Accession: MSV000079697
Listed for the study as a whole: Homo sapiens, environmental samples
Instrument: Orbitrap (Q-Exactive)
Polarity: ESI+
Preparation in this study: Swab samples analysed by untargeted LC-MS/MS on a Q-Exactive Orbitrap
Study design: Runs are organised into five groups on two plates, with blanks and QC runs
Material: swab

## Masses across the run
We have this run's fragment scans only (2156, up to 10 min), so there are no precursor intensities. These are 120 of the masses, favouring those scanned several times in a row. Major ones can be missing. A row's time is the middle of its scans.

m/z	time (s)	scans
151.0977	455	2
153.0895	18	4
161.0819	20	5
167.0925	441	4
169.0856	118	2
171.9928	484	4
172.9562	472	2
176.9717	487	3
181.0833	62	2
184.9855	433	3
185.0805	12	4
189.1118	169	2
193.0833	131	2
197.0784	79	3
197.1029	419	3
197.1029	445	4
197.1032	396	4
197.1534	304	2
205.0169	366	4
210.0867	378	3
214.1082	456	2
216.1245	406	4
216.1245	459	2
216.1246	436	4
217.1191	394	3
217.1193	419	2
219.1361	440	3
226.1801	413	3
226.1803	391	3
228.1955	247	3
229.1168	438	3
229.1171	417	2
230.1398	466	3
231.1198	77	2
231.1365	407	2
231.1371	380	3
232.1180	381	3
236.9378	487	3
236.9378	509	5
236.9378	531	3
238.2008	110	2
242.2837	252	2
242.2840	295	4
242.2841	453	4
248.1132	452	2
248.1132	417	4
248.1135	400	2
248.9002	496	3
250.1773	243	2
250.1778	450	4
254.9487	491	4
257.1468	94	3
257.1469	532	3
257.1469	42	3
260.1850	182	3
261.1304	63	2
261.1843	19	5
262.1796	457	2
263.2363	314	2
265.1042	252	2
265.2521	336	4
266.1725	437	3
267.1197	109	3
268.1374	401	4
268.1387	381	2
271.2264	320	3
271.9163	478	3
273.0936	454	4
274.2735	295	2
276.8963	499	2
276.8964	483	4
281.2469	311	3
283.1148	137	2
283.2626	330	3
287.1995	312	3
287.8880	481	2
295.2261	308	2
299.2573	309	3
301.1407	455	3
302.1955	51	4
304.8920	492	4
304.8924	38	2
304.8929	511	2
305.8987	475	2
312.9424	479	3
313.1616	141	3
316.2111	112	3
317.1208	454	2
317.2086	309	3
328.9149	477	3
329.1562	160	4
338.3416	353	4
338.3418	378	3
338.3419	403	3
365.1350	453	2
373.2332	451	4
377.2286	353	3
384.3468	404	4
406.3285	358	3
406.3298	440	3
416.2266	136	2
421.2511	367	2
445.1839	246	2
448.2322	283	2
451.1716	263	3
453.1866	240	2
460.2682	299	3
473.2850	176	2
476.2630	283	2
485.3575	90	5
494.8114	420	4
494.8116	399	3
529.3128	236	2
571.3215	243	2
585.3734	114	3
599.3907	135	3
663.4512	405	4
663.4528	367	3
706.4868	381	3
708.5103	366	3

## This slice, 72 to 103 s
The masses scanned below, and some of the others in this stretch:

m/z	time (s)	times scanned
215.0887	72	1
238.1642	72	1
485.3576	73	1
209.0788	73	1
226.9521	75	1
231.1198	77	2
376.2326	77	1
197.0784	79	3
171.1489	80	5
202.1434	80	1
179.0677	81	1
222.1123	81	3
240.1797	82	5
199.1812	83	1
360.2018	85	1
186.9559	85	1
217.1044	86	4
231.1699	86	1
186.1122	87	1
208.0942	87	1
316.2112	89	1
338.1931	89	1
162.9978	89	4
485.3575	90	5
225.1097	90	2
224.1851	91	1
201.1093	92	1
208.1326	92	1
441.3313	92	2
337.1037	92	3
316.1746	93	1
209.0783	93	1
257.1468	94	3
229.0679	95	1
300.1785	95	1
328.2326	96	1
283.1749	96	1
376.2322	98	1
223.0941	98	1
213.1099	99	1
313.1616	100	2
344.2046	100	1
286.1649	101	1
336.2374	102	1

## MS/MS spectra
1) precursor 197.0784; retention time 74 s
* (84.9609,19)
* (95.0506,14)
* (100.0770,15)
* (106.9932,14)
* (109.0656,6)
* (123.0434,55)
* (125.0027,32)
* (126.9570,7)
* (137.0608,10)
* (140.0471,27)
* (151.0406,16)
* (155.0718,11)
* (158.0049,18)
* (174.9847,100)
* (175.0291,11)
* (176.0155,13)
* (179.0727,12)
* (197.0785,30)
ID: Best ion formula, uncertain: C8H14NaO4+. Some main peaks are unassigned, so the spectrum may be mixed.

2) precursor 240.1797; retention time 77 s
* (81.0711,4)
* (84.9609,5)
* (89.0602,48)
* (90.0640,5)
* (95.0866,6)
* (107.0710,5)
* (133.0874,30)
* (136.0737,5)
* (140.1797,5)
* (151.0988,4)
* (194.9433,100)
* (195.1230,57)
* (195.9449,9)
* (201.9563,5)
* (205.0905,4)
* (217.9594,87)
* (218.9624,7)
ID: C10H26NO5+; most likely C10H22O5 as [M+NH4]+. No structure assigned. Some main peaks are unassigned, so the spectrum may be mixed.

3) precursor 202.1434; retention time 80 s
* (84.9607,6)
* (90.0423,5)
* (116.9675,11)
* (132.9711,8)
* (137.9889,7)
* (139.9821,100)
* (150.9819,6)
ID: The ion is C10H20NO3+. A better scan would help confirm this. Some main peaks are unassigned, so the spectrum may be mixed.

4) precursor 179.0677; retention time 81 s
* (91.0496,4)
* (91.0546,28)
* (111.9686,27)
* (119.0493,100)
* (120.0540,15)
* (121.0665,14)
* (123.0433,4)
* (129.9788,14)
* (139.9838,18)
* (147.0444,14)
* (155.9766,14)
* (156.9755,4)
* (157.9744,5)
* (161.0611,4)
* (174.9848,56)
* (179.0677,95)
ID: The ion is C8H12NaO3+. Another ion of the same compound would help confirm this.

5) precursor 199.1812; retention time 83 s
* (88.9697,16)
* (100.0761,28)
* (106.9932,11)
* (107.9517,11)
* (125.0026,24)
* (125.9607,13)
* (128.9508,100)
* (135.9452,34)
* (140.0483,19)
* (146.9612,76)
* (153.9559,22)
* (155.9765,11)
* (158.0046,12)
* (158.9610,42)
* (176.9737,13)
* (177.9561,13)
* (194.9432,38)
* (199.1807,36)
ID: Small ions: 100.0761 C5H10NO+.

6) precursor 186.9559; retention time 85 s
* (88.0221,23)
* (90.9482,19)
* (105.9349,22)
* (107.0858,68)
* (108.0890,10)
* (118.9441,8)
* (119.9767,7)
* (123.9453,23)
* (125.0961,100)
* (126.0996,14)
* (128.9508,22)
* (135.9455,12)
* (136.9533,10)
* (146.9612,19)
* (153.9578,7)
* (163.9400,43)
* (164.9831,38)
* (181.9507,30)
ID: Likely inorganic or metal-containing ion. (p = 0.80)

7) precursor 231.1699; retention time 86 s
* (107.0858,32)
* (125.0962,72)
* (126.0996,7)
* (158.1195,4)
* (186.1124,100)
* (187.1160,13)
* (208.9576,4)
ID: Best ion formula, uncertain: C11H23N2O3+. (p = 0.83).
Peak formulas, by exact mass: 186.1124: C9H16NO3+ loss of C2H7N; 125.0962: C8H13O+ loss of C3H10N2O2; 107.0858: C8H11+

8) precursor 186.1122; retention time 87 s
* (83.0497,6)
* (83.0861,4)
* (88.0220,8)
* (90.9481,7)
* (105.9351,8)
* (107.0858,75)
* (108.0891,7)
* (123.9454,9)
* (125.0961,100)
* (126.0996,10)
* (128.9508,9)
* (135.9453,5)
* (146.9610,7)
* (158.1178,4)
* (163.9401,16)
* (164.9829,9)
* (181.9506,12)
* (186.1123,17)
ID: Best ion formula, uncertain: C9H16NO3+. (p = 0.82).
Peak formulas, by exact mass: 186.1123: precursor; 125.0961: C8H13O+ loss of CH3NO2; 107.0858: C8H11+ loss of CH5NO3; 83.0497: C5H7O+ loss of C4H9NO2

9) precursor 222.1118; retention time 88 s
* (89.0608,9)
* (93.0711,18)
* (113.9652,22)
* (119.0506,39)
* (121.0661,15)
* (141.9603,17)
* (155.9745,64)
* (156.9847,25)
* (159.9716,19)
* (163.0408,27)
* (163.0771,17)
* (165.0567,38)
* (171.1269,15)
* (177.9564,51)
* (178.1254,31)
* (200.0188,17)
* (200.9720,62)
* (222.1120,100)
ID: The ion is C12H16NO3+. A better scan would help confirm this. Some main peaks are unassigned, so the spectrum may be mixed.

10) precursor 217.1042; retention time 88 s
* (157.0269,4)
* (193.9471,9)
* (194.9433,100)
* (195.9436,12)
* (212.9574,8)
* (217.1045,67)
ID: Likely inorganic or metal-containing ion. (p = 0.80)

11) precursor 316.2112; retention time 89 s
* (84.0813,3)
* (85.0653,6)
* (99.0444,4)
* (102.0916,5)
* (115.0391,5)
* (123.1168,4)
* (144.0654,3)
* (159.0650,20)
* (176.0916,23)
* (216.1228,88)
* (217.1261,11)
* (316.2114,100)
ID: Tentatively COC(=O)CCC(=O)OCCN1C(C)(C)CC(O)CC1(C)C (C16H29NO5, [M+H]+). (p = 0.66).
Peak formulas, by exact mass: 316.2114: precursor; 216.1228: C10H18NO4+ loss of C6H12O; 176.0916: C7H14NO4+ loss of C9H16O; 159.0650: C7H11O4+ loss of C9H19NO; 123.1168: C9H15+ loss of C7H15NO5; 115.0391: C5H7O3+; 102.0916: C5H12NO+; 99.0444: C5H7O2+; 85.0653: C5H9O+
Candidates for C16H29NO5 [M+H]+, with the chance of each: COC(=O)CCC(=O)OCCN1C(C)(C)CC(O)CC1(C)C (66%); C=C(CC(=O)OC)OOCCN1C(C)(C)CC(O)CC1(C)C (6%); COC(=O)CCC(=O)OCCN1C(C)(C)CCC(O)C1(C)C (3%); other (25%)

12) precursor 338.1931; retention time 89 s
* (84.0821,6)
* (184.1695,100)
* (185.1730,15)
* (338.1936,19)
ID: Comes out with scan 11, and together they fit one molecule, C16H29NO5, as [M+H]+ there and [M+Na]+ here. So this ion is probably C16H29NNaO5+.
Peak formulas, by exact mass: 338.1936: precursor; 184.1695: C11H22NO+ loss of C5H7NaO4

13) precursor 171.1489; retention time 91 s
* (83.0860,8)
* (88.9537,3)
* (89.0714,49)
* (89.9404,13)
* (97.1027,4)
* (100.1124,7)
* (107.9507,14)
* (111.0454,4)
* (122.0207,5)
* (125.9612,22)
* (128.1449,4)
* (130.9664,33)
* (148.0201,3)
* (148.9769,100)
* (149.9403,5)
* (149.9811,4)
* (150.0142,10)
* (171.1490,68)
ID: The ion is C9H19N2O+. A better scan would help confirm this. Some main peaks are unassigned, so the spectrum may be mixed.

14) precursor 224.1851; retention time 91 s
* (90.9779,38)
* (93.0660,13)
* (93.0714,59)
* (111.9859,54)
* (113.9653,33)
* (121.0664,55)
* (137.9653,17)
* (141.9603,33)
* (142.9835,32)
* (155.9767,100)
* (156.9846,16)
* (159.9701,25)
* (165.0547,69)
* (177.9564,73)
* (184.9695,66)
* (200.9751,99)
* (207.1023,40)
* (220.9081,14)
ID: Best ion formula, uncertain: C10H26NO4+. The call may need more than this one scan. Some main peaks are unassigned, so the spectrum may be mixed.

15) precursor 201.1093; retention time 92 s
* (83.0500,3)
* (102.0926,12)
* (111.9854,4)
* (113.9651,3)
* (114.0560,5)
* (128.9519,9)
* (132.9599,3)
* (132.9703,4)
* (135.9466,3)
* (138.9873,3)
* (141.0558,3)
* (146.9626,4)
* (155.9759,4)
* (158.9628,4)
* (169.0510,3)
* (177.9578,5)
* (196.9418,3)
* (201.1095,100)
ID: Best ion formula, uncertain: C6H13N6O2+. Another ion of the same compound would help confirm this.

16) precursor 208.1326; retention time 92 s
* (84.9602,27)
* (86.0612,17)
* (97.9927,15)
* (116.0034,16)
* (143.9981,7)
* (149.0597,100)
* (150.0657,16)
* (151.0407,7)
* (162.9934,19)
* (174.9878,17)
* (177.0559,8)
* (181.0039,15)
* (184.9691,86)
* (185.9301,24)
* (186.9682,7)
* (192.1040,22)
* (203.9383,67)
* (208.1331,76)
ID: Best ion formula, uncertain: C12H18NO2+. Some main peaks are unassigned, so the spectrum may be mixed.

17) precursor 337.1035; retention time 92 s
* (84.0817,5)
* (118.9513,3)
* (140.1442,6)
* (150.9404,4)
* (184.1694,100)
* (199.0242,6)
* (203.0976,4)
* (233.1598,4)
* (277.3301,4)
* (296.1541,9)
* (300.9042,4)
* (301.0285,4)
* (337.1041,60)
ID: The ion is C18H18NaO5+. Another ion of the same compound would help confirm this. Some main peaks are unassigned, so the spectrum may be mixed.

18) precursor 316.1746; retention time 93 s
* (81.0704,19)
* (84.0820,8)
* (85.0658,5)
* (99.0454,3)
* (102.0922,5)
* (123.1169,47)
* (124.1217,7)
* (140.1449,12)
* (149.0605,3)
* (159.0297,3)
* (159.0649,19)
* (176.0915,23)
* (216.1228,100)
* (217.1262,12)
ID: Tentative formulas, best first: C15H26NO6+ 0.60. If C15H26NO6+: assigned ions: 216.1228 C10H18NO4+, 176.0915 C7H14NO4+, 159.0649 C7H11O4+, 123.1169 C9H15+, 102.0922 C5H12NO+, 85.0658 C5H9O+, 81.0704 C6H9+.

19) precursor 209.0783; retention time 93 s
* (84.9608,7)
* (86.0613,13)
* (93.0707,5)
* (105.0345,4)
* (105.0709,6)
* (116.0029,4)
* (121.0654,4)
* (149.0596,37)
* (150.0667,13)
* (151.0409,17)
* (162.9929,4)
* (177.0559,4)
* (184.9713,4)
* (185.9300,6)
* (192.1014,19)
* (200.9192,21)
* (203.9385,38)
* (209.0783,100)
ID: The ion is C9H14NaO4+. Another ion of the same compound would help confirm this.

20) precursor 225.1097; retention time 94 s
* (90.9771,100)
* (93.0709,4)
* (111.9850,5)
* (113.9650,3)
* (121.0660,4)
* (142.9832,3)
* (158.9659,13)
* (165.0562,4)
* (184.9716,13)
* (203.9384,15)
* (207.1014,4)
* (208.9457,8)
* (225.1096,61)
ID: Best ion formula, uncertain: C10H18NaO4+. Some main peaks are unassigned, so the spectrum may be mixed.

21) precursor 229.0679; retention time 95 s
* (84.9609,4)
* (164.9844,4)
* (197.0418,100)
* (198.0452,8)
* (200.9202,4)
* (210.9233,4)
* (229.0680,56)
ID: Best ion formula, uncertain: C8H14NaO6+. A better scan would help confirm this. (p = 0.72).
Peak formulas, by exact mass: 229.0680: precursor; 197.0418: C7H10NaO5+ loss of CH4O

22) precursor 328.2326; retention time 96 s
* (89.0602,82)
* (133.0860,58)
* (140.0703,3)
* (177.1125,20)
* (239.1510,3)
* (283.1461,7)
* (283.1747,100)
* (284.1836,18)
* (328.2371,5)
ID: Best ion formula, uncertain: C14H34NO7+. (p = 0.90). Likely class: Organooxygen compounds.
Peak formulas, by exact mass: 328.2371: precursor; 177.1125: C8H17O4+; 133.0860: C6H13O3+; 89.0602: C4H9O2+

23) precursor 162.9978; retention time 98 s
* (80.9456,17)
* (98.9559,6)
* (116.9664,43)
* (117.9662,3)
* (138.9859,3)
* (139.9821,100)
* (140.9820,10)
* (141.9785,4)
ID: Likely inorganic or metal-containing ion. (p = 0.80)

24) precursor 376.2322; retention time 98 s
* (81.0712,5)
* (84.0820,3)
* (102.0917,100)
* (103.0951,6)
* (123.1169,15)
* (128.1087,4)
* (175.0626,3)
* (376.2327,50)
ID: Small ions: 123.1169 C9H15+, 102.0917 C5H12NO+. Tentative formulas, best first: C18H34NO7+ 0.60.

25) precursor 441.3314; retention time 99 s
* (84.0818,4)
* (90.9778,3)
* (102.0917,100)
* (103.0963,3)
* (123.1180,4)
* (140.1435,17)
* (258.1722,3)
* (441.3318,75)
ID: C24H45N2O5+; most likely C24H44N2O5 as [M+H]+. No structure assigned. (p = 0.89). Likely class: Piperidines.
Peak formulas, by exact mass: 441.3318: precursor; 140.1435: C9H18N+; 102.0917: C5H12NO+
Candidates for C24H44N2O5 [M+H]+, with the chance of each: CC1(C)CC(OC(=O)CCC(=O)OC2CC(C)(C)N(CCO)C(C)(C)C2)CC(C)(C)N1 (in silico) (16%); other (84%)

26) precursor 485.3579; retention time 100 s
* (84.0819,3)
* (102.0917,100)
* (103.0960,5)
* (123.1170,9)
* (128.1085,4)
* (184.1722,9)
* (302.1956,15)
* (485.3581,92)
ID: C26H49N2O6+; most likely C26H48N2O6 as [M+H]+. No structure assigned. A better scan would help confirm this. (p = 0.88).
Peak formulas, by exact mass: 485.3581: precursor; 123.1170: C9H15+; 102.0917: C5H12NO+
Candidates for C26H48N2O6 [M+H]+, with the chance of each: CC1(C)CC(OC(=O)CCC(=O)OC2CC(C)(C)N(CCO)C(C)(C)C2)CC(C)(C)N1CCO (40%); CCON1C(C)(C)CC(OC(=O)CCC(=O)OC2CC(C)(C)N(OCC)C(C)(C)C2)CC1(C)C (4%); other (56%)

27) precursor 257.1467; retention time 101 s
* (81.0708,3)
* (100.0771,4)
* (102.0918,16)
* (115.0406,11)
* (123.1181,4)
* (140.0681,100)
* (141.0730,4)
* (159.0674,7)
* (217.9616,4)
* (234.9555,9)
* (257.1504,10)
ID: The ion is C10H22N2NaO4+. A better scan would help confirm this. (p = 0.94).
Peak formulas, by exact mass: 257.1504: precursor; 140.0681: C5H11NNaO2+ loss of C5H11NO2; 102.0918: C5H12NO+ loss of C5H10NNaO3

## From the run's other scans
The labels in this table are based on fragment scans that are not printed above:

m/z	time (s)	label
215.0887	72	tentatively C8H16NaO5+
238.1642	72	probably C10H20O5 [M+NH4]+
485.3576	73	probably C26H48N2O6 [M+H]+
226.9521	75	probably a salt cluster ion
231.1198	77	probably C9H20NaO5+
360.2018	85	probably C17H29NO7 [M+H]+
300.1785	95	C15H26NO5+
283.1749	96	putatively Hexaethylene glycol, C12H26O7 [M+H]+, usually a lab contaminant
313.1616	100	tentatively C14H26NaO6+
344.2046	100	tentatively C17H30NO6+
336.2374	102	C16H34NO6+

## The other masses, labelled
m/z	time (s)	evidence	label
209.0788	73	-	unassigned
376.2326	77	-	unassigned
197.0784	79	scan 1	tentatively C8H14NaO4+ (the spectrum may be mixed)
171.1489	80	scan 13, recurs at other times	probably C9H19N2O+ (the spectrum may be mixed) (perhaps background, or a peak's tail)
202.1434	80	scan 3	probably C10H20NO3+ (the spectrum may be mixed)
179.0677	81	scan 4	probably C8H12NaO3+
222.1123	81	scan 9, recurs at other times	probably C12H16NO3+ (the spectrum may be mixed) (perhaps background, or a peak's tail)
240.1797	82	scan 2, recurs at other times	probably C10H22O5 [M+NH4]+ (the spectrum may be mixed) (perhaps background, or a peak's tail)
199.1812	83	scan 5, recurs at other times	unassigned (perhaps background, or a peak's tail)
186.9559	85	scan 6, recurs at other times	probably an inorganic or metal-containing ion (perhaps background, or a peak's tail)
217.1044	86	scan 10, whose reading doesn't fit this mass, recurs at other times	unassigned (perhaps background, or a peak's tail)
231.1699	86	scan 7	tentatively C11H23N2O3+
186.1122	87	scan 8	tentatively C9H16NO3+
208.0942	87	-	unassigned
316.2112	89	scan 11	tentatively COC(=O)CCC(=O)OCCN1C(C)(C)CC(O)CC1(C)C, C16H29NO5 [M+H]+, usually a lab contaminant
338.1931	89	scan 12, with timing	probably [M+Na]+ of the molecule that gives 316.2112 (tentatively COC(=O)CCC(=O)OCCN1C(C)(C)CC(O)CC1(C)C), usually a lab contaminant
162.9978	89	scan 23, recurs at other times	probably an inorganic or metal-containing ion (perhaps background, or a peak's tail)
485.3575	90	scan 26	probably C26H48N2O6 [M+H]+
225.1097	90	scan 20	tentatively C10H18NaO4+ (the spectrum may be mixed)
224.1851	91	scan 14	tentatively C10H26NO4+ (the spectrum may be mixed)
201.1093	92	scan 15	tentatively C6H13N6O2+
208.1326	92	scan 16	tentatively C12H18NO2+ (the spectrum may be mixed)
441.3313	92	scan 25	probably C24H44N2O5 [M+H]+
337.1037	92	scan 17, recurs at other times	probably C18H18NaO5+ (the spectrum may be mixed) (perhaps background, or a peak's tail)
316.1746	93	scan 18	unassigned
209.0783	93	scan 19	probably C9H14NaO4+
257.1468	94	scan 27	probably C10H22N2NaO4+
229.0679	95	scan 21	tentatively C8H14NaO6+
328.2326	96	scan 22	tentatively C14H34NO7+
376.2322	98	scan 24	unassigned
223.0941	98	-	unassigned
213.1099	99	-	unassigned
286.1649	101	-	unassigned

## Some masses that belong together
- At 89 s, 2 masses probably come from one molecule, tentatively COC(=O)CCC(=O)OCCN1C(C)(C)CC(O)CC1(C)C (C16H29NO5), usually a lab contaminant: 316.2112 [M+H]+ and 338.1931 [M+Na]+.